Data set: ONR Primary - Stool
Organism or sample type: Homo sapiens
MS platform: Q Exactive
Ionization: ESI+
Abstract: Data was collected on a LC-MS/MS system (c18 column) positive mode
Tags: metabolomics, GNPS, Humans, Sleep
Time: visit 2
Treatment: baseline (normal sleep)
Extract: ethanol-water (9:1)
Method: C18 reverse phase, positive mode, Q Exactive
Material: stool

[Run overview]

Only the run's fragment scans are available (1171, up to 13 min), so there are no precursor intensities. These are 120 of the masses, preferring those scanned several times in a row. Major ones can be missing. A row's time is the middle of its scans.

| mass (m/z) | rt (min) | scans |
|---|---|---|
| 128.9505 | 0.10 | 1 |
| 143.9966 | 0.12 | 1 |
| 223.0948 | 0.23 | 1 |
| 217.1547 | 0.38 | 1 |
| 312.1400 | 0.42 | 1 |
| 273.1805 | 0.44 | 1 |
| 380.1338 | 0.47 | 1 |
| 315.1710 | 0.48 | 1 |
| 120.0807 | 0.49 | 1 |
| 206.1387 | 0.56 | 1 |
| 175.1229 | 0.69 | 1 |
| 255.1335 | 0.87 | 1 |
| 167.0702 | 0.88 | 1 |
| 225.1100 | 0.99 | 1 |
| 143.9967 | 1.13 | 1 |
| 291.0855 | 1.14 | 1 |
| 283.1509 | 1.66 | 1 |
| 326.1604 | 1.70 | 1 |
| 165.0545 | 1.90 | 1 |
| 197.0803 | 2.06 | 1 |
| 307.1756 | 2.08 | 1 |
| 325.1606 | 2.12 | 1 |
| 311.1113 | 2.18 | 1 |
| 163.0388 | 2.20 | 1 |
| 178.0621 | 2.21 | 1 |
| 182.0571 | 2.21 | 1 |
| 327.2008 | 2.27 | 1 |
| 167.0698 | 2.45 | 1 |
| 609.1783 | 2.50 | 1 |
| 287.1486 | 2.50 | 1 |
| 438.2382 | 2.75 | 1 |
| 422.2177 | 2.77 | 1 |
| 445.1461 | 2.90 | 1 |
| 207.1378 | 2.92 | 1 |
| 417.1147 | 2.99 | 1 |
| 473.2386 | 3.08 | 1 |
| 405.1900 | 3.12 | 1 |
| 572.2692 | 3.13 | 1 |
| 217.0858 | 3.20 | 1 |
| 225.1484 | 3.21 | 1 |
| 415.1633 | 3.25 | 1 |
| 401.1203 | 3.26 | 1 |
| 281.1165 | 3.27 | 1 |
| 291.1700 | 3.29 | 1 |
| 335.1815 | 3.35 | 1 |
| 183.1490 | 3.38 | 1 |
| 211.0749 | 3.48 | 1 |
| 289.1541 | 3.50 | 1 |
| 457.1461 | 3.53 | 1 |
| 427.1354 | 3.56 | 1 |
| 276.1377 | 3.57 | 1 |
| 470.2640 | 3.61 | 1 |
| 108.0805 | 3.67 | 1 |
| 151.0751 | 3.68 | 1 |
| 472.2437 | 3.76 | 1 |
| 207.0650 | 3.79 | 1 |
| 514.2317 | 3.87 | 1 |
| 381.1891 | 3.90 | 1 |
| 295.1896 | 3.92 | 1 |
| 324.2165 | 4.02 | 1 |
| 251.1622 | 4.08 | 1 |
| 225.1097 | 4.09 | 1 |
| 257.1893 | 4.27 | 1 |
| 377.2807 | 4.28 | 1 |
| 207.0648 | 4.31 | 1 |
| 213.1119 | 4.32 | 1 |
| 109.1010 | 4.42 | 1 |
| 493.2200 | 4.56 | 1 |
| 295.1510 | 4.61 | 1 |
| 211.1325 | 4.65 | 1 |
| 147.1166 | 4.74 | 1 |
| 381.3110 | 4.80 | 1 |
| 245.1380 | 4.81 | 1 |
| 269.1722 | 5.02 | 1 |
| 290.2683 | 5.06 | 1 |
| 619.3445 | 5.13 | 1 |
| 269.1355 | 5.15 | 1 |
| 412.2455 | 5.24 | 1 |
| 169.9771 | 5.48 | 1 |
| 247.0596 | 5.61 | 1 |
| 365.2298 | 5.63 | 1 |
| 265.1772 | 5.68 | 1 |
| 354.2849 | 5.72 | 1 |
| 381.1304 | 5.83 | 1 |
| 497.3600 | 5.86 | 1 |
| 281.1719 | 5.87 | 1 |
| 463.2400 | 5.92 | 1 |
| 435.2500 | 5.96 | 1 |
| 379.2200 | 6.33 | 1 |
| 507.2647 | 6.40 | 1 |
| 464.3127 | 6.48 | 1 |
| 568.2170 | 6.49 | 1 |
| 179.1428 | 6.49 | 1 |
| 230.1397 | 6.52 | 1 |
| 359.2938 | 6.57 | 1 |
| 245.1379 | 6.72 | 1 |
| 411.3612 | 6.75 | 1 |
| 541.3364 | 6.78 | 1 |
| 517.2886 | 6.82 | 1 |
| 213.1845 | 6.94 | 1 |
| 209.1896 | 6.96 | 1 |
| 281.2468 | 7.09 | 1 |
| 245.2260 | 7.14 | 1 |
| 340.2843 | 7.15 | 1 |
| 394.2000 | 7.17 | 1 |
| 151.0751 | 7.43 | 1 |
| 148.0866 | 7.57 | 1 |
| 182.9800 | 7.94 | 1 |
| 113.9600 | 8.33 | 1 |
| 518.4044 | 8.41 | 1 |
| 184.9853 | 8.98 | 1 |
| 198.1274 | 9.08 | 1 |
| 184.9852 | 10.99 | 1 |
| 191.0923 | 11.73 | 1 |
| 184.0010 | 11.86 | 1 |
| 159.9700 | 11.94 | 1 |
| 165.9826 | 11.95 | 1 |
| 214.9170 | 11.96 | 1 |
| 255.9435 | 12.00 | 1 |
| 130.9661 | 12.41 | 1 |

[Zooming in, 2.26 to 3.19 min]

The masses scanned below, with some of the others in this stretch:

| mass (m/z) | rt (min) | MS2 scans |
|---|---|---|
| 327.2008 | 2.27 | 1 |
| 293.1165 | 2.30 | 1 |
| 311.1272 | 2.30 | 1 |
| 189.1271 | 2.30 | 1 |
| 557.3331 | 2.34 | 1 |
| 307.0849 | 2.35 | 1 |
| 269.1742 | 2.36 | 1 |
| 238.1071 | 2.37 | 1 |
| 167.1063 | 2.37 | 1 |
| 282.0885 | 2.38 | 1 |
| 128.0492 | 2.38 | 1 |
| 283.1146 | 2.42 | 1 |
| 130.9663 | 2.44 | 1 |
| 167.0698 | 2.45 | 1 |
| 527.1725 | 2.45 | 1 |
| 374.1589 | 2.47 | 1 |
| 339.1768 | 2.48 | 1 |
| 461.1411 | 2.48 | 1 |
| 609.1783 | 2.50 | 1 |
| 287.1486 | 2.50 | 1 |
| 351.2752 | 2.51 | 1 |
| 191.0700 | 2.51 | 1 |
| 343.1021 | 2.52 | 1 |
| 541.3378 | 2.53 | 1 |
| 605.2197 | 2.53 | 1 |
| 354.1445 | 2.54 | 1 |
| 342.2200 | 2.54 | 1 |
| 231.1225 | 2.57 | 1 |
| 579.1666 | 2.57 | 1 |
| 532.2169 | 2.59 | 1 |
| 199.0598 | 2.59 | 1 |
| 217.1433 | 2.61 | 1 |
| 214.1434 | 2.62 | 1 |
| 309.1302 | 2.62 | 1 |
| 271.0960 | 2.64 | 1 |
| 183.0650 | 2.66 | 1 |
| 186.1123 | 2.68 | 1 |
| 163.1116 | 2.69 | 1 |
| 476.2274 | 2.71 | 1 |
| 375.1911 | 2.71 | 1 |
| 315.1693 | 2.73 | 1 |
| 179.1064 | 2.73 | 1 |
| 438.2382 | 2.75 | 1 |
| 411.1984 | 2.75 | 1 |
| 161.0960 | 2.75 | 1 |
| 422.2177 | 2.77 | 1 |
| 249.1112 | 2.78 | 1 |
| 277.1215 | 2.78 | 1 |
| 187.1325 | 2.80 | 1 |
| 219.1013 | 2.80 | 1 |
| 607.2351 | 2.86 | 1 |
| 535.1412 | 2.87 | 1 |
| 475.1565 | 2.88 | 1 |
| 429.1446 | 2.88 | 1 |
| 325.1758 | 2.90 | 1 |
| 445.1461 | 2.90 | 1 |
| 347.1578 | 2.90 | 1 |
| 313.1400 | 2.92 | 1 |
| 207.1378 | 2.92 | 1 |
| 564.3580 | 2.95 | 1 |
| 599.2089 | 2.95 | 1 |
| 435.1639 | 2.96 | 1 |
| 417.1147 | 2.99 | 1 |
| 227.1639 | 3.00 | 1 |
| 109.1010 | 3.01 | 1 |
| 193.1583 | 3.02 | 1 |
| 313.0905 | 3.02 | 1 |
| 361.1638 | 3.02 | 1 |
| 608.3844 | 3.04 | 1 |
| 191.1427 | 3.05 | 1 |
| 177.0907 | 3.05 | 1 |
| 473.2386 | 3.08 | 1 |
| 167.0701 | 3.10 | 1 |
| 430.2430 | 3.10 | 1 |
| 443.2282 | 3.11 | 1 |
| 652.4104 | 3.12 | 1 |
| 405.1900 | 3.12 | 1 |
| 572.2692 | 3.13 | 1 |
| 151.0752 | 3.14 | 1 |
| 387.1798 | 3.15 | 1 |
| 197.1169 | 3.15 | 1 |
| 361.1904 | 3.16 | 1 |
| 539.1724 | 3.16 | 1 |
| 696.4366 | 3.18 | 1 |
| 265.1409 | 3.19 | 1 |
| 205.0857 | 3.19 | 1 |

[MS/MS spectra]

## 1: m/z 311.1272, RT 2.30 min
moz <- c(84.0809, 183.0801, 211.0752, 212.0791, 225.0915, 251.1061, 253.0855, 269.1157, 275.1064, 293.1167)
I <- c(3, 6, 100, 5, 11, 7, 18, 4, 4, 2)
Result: The ion is C19H19O4+. Confidence 1.00.

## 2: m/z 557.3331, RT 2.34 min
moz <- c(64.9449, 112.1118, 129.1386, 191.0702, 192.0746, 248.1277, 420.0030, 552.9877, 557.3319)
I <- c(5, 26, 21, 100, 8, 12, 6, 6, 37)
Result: Likely formula C30H44N4O6 ([M+H]+, ion C30H45N4O6+). Confidence 0.93.

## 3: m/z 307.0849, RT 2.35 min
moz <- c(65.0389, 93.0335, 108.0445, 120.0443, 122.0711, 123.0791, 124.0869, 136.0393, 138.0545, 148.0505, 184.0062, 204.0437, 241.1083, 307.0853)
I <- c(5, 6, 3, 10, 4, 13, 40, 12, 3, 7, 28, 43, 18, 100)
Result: [M+H]+ of C13H14N4O3S, probably Cc1cc(C)nc(NS(=O)(=O)c2ccc(NC=O)cc2)n1. Confidence 0.73.
Candidates for C13H14N4O3S [M+H]+, with the chance of each: Cc1cc(C)nc(NS(=O)(=O)c2ccc(NC=O)cc2)n1, p=0.73; something else, p=0.27

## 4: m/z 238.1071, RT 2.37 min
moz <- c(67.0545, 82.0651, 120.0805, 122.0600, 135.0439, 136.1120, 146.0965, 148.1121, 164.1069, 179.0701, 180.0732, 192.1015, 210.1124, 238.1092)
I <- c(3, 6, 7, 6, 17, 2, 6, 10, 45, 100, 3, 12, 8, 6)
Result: Likely formula C12H15NO4 ([M+H]+, ion C12H16NO4+). Confidence 0.76.

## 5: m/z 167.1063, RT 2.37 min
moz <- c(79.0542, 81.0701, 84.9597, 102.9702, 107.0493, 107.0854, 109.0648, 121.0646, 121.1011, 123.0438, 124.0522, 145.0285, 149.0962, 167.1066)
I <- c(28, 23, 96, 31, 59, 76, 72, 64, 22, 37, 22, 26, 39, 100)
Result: Mass differences fit H2O to 149.0962, CH2O2 to 121.1011, C2H6O to 121.0646, C2H4O2 to 107.0854. The ion is C10H15O2+. Confidence 0.99.

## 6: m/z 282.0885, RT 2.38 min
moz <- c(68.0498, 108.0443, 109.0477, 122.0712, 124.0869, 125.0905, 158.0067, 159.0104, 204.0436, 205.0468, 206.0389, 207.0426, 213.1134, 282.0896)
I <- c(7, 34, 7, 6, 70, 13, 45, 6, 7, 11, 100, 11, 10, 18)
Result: Small ions: 124.0869 C6H10N3+, 108.0443 C6H6NO+, 68.0498 C4H6N+.

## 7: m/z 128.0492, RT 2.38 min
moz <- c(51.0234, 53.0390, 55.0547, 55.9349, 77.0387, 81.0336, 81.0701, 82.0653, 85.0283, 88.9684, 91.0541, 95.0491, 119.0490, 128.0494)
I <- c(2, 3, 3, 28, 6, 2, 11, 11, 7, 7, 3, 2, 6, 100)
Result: Ion formula probably C9H6N+. This ion alone may not settle the call.

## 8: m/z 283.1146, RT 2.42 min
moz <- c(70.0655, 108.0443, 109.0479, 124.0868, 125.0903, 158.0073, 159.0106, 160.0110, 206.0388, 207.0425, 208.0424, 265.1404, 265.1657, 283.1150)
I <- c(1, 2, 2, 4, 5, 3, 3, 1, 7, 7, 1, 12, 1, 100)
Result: Ion formula probably C12H20NaO6+. A better scan would help confirm this.

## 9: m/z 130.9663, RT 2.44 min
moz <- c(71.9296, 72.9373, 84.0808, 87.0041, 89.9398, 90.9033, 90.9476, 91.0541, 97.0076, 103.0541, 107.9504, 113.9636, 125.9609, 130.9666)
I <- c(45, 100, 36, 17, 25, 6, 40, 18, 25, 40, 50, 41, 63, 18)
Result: Reads as iron adduct ion (FeC2H5NO2+). Confidence 0.97.

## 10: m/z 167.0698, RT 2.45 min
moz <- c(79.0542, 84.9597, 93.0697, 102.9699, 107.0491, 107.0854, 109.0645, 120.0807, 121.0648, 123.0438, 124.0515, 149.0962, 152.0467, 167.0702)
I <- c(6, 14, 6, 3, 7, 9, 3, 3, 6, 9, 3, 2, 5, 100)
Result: Mass differences fit CH2O2 to 121.0648, C2H4O2 to 107.0491, C2H2O3 to 93.0697. Small ions: 123.0438 C7H7O2+, 121.0648 C8H9O+, 107.0854 C8H11+, 107.0491 C7H7O+, 79.0542 C6H7+.

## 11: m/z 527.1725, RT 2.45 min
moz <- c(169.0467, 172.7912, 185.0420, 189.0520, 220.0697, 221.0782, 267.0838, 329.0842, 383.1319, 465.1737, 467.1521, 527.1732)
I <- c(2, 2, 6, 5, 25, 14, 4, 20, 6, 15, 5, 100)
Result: Likely formula C22H32O13 ([M+Na]+, ion C22H32NaO13+). Confidence 0.98. Likely class: Saccharolipids.
Candidates for C22H32O13 [M+Na]+, with the chance of each: COc1cc(CCO)cc(OC)c1OC1OC(COC(=O)CC(C)(O)CC(=O)O)C(O)C(O)C1O (in silico), p=0.10; COc1cc(CC(O)CO)ccc1OC1OC(COC(=O)CC(C)(O)CC(=O)O)C(O)C(O)C1O (in silico), p=0.04; something else, p=0.86

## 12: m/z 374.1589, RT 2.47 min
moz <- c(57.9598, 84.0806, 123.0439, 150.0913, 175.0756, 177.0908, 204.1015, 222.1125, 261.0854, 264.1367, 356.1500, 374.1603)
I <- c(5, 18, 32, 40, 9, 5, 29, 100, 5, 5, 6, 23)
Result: Likely formula C20H23NO6 ([M+H]+, ion C20H24NO6+). Confidence 0.95. Likely class: Flavonoids.
Candidates for C20H23NO6 [M+H]+, with the chance of each: Oc1ccc(C2Oc3cc(O)c(C4CCCCN4)c(O)c3CC2O)cc1O (in silico), p=0.08; Oc1ccc(C2Oc3c(c(O)cc(O)c3C3CCCCN3)CC2O)cc1O (in silico), p=0.04; something else, p=0.88

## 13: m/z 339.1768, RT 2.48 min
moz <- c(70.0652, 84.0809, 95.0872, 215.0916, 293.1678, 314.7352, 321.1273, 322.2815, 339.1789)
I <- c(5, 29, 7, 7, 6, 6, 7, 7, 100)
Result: Small ions: 84.0809 C5H10N+, 70.0652 C4H8N+. Commonly read as 84.0809 (lysine or pipecolate immonium), 70.0652 (proline immonium), though other structures fit.

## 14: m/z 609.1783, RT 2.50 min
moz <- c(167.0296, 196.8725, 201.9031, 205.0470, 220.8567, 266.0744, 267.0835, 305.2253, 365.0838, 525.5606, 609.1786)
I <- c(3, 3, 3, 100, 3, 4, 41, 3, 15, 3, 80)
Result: Likely formula C26H34O15 ([M+Na]+, ion C26H34NaO15+). Confidence 0.96.
Candidates for C26H34O15 [M+Na]+, with the chance of each: COc1cc(C(=O)OCC2OC(OC(CO)C(O)c3cc(OC)c(O)c(OC)c3)C(O)C(O)C2O)cc(OC)c1O, p=0.22; COc1cc(C(=O)OCC2OC(Oc3c(OC)cc(C(O)C(O)CO)cc3OC)C(O)C(O)C2O)cc(OC)c1O (in silico), p=0.15; something else, p=0.63

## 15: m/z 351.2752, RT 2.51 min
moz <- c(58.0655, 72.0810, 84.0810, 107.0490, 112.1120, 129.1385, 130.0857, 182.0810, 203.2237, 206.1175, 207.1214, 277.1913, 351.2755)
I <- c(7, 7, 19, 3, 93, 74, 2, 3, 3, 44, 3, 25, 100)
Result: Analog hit: FA 8:2;O amide of spermine | [M+H-H2O]+ | delta +27.9949 | +CO. That gives C19H35N4O2+. The formula is firmer than the structure.

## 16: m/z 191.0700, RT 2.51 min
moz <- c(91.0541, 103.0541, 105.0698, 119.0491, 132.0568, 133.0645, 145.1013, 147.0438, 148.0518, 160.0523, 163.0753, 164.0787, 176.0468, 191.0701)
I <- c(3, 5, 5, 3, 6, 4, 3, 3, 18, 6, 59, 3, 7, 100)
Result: The ion is C11H11O3+. Confidence 1.00. Likely class: Cinnamic acids and derivatives.

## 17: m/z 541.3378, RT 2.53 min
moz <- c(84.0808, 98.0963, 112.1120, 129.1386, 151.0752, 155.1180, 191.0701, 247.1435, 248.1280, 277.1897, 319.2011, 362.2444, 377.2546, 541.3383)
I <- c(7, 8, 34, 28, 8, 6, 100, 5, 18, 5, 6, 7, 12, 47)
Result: Likely formula C30H44N4O5 ([M+H]+, ion C30H45N4O5+). Confidence 0.90.

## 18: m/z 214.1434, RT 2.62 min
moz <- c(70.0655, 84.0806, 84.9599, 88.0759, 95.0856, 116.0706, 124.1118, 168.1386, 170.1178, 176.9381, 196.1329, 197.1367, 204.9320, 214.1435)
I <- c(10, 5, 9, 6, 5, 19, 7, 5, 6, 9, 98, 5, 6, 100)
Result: The ion is C11H20NO3+. Confidence 0.99.

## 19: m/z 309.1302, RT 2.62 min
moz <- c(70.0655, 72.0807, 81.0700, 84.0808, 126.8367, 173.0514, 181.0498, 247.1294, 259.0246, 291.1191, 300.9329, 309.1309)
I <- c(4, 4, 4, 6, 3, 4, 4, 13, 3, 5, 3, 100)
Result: Level 4: C12H16N6O4 | [M+H]+.

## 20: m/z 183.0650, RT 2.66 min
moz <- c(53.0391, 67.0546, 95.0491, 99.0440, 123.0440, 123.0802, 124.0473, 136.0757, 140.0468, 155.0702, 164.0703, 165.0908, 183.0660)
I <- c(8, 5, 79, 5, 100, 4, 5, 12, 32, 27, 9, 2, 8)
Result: Syringaldehyde, C9H10O4, [M+H]+, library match (level 2). SMILES c1(O)c(OC)cc(C=O)cc1OC. (Benzenoids > Phenols)

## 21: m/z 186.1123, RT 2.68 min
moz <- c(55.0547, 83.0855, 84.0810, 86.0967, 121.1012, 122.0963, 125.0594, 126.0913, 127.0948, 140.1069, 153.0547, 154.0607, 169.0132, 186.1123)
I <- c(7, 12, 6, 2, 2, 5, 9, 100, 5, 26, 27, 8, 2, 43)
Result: The ion is C9H16NO3+. Confidence 0.99.

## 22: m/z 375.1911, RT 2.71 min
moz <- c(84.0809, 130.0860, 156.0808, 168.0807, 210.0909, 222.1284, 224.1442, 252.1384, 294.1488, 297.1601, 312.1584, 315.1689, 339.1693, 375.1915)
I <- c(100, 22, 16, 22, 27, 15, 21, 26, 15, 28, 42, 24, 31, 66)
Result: Likely formula C20H26N2O5 ([M+H]+, ion C20H27N2O5+). Confidence 0.88.

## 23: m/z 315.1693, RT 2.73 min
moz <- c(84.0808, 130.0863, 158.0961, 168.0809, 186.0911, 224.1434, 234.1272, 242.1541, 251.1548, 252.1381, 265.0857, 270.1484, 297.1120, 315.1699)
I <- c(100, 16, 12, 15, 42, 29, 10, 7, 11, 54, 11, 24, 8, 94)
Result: The ion is C18H23N2O3+. Confidence 0.91.

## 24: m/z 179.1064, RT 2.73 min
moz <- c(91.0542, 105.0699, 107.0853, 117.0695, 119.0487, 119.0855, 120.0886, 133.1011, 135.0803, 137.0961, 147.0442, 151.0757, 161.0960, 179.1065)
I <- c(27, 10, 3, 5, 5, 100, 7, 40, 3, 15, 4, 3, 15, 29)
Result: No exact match. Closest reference: 3-hydroxy-4,6-nonadienoic acid, CCC=CC=CC(O)CC(=O)O ([M+H-H2O]+ 153.0910), shifted by +26.0157 (+C2H2). Ion formula C11H15O2+. Probably C2H2 more (two carbons and a double bond); the site is not known. The formula is firmer than the structure.

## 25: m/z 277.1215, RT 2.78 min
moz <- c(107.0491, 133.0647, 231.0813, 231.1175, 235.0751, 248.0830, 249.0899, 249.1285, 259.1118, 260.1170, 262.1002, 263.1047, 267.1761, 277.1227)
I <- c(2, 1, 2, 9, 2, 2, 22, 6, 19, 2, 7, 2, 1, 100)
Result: The ion is C19H17O2+. Confidence 1.00.

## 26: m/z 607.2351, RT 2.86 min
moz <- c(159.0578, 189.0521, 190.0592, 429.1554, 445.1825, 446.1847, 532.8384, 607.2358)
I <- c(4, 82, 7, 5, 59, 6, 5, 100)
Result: Likely formula C28H40O13 ([M+Na]+, ion C28H40NaO13+). Confidence 0.96. Likely class: Lignan glycosides.
Candidates for C28H40O13 [M+Na]+, with the chance of each: COc1cc(CC(CO)C(CO)Cc2cc(OC)c(OC3OC(CO)C(O)C(O)C3O)c(OC)c2)cc(OC)c1O, p=0.45; COCC(Cc1cc(OC)c(O)c(OC)c1)C(COC1OC(CO)C(O)C(O)C1O)Cc1cc(O)c(O)c(OC)c1, p=0.04; COc1cc(CC(CO)C(COC2OC(CO)C(O)C(O)C2O)Cc2cc(OC)c(O)c(OC)c2)cc(OC)c1O, p=0.03; something else, p=0.48

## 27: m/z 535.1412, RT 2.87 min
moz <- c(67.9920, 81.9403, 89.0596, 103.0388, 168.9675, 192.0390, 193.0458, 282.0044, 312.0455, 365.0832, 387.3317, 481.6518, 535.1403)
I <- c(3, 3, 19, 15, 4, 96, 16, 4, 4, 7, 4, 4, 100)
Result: Likely formula C23H28O13 ([M+Na]+, ion C23H28NaO13+). Confidence 0.95. Likely class: Tannins.
Candidates for C23H28O13 [M+Na]+, with the chance of each: COc1cc(OC2OC(COC(=O)c3cc(OC)c(O)c(OC)c3)C(O)C(O)C2O)cc(OC)c1O (in silico), p=0.15; COc1cc(C(=O)OCC2OC(Oc3c(OC)cc(O)cc3OC)C(O)C(O)C2O)cc(OC)c1O, p=0.13; COc1cc(C(=O)OCC2OC(Oc3cc(O)c(OC)c(OC)c3)C(O)C(O)C2O)cc(OC)c1O, p=0.09; something else, p=0.63

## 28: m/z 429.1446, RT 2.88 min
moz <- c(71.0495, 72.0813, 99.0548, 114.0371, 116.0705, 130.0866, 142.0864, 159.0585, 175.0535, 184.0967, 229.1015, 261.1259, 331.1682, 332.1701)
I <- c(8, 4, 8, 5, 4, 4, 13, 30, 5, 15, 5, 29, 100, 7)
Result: Likely formula C15H29N2O8PS ([M+H]+, ion C15H30N2O8PS+). Confidence 0.93. Likely class: Carboxylic acids and derivatives.
Candidates for C15H29N2O8PS [M+H]+, with the chance of each: butanoyl-4'-phosphopantetheine, CCCC(=O)SCCNC(=O)CCNC(=O)C(O)C(C)(C)COP(=O)(O)O, p=0.48; something else, p=0.52

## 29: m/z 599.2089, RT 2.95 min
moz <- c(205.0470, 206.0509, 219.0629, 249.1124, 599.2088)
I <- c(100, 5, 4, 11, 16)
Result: Likely formula C29H36O12 ([M+Na]+, ion C29H36NaO12+). Confidence 0.99.

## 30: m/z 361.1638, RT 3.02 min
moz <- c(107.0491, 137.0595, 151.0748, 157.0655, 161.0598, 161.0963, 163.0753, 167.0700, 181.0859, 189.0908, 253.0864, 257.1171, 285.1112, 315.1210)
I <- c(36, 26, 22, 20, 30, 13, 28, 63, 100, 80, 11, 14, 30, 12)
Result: The ion is C20H25O6+. Confidence 1.00.

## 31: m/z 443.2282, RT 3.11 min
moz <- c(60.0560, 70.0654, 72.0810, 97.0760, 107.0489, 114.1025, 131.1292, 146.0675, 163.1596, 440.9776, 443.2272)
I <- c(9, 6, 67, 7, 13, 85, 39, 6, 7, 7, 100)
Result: Likely formula C23H30N4O5 ([M+H]+, ion C23H31N4O5+). Confidence 0.95.

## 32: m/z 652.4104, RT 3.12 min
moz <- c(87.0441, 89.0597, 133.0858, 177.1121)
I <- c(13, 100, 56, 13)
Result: Tentative: HO-PEG14-OH (C28H58O15, [M+NH4]+), OCCOCCOCCOCCOCCOCCOCCOCCOCCOCCOCCOCCOCCOCCO, or a close isomer.

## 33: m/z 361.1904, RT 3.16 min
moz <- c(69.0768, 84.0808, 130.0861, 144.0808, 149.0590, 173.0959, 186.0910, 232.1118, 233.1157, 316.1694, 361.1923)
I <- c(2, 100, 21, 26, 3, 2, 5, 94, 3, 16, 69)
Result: Formula only (level 4): C23H24N2O2, [M+H]+.

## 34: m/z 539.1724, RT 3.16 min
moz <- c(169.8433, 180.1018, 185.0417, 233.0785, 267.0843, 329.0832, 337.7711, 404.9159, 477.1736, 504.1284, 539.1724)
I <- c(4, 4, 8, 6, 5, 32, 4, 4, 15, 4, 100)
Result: Likely formula C23H32O13 ([M+Na]+, ion C23H32NaO13+). Confidence 0.95. Likely class: Saccharolipids.
Candidates for C23H32O13 [M+Na]+, with the chance of each: COc1cc(C=CCO)cc(OC)c1OC1OC(COC(=O)CC(C)(O)CC(=O)O)C(O)C(O)C1O, p=0.44; COC(=O)CCc1ccc(OC)cc1OC1OC(COC(=O)CC(C)(O)CC(=O)O)C(O)C(O)C1O, p=0.05; something else, p=0.51

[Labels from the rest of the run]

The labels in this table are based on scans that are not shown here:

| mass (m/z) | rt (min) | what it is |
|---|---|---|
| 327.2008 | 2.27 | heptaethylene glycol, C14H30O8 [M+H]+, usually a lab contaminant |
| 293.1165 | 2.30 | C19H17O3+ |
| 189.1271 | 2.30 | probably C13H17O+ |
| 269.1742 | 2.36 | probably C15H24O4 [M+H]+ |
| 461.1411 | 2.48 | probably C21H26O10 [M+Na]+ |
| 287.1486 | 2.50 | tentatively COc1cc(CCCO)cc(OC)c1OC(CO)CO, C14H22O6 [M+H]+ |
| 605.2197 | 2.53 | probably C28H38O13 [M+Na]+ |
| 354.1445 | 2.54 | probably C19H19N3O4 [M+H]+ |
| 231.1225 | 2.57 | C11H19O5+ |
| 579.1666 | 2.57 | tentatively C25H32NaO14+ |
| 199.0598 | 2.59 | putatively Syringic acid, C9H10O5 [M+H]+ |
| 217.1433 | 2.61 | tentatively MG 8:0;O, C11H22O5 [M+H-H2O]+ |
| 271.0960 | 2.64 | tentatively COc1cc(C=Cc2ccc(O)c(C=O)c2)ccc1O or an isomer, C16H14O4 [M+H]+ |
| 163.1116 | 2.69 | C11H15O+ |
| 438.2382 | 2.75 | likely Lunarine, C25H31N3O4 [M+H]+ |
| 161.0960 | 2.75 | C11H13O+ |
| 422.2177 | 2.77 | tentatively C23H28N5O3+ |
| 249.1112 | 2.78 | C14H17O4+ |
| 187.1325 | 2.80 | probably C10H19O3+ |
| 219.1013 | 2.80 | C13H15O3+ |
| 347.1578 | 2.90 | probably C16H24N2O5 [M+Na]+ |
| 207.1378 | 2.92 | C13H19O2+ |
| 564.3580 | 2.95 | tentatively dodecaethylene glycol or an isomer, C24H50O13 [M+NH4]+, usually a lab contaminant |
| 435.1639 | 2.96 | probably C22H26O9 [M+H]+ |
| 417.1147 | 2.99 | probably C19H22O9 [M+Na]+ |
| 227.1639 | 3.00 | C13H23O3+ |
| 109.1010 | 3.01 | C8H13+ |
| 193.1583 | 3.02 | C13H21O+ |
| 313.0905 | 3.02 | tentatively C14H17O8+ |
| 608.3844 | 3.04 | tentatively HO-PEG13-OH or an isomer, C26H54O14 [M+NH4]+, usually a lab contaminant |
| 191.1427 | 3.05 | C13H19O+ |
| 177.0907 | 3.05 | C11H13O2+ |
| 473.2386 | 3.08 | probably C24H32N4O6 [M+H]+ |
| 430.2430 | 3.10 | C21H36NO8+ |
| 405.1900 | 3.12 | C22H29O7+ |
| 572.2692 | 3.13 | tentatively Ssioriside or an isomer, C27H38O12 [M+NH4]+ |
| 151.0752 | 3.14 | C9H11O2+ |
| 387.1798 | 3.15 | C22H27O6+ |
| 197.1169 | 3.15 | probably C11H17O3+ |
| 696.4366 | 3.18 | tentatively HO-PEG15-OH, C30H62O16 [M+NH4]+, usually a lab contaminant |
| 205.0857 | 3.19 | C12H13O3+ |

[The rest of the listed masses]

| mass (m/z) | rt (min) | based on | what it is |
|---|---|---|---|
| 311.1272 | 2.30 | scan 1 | C19H19O4+ |
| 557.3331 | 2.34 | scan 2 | probably C30H44N4O6 [M+H]+ |
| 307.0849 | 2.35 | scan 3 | likely Cc1cc(C)nc(NS(=O)(=O)c2ccc(NC=O)cc2)n1, C13H14N4O3S [M+H]+ |
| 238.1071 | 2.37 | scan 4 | probably C12H15NO4 [M+H]+ |
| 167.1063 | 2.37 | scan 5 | C10H15O2+ |
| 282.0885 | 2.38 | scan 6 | no label |
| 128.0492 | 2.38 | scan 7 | tentatively C9H6N+ |
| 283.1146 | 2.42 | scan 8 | tentatively C12H20NaO6+ |
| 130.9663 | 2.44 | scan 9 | probably an iron adduct ion |
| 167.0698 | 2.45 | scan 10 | no label |
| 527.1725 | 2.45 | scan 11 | probably C22H32O13 [M+Na]+ |
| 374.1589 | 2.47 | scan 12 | probably C20H23NO6 [M+H]+ |
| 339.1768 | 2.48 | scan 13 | no label |
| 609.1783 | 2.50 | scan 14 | probably C26H34O15 [M+Na]+ |
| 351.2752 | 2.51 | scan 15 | C19H35N4O2+ |
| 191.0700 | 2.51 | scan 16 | C11H11O3+ |
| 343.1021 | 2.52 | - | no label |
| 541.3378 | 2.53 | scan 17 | probably C30H44N4O5 [M+H]+ |
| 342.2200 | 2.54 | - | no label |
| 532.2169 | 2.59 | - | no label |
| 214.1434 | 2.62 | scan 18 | C11H20NO3+ |
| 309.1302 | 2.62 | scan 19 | probably C12H16N6O4 [M+H]+ |
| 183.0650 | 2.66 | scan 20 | putatively Syringaldehyde, C9H10O4 [M+H]+ |
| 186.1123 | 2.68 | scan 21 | C9H16NO3+ |
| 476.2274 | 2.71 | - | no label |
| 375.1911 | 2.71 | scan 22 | probably C20H26N2O5 [M+H]+ |
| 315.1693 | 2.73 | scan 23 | C18H23N2O3+ |
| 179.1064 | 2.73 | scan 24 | C11H15O2+ |
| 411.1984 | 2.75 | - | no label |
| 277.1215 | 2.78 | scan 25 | C19H17O2+ |
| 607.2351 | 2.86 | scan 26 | probably C28H40O13 [M+Na]+ |
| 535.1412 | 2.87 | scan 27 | probably C23H28O13 [M+Na]+ |
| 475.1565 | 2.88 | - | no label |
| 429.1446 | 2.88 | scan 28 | probably C15H29N2O8PS [M+H]+ |
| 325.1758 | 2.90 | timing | probably [M+H]+ of the molecule that gives 347.1578 (C16H24N2O5) |
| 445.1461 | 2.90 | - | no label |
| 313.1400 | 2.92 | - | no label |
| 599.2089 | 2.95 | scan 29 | probably C29H36O12 [M+Na]+ |
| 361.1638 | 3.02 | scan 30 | C20H25O6+ |
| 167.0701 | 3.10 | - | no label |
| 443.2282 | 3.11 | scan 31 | probably C23H30N4O5 [M+H]+ |
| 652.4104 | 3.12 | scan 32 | tentatively HO-PEG14-OH or an isomer, C28H58O15 [M+NH4]+, usually a lab contaminant |
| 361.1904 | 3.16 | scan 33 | probably C23H24N2O2 [M+H]+ |
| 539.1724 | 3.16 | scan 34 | probably C23H32O13 [M+Na]+ |
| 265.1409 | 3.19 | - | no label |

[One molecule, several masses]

- At 2.90 min, 2 masses probably come from one molecule, C16H24N2O5: 347.1578 [M+Na]+ and 325.1758 [M+H]+.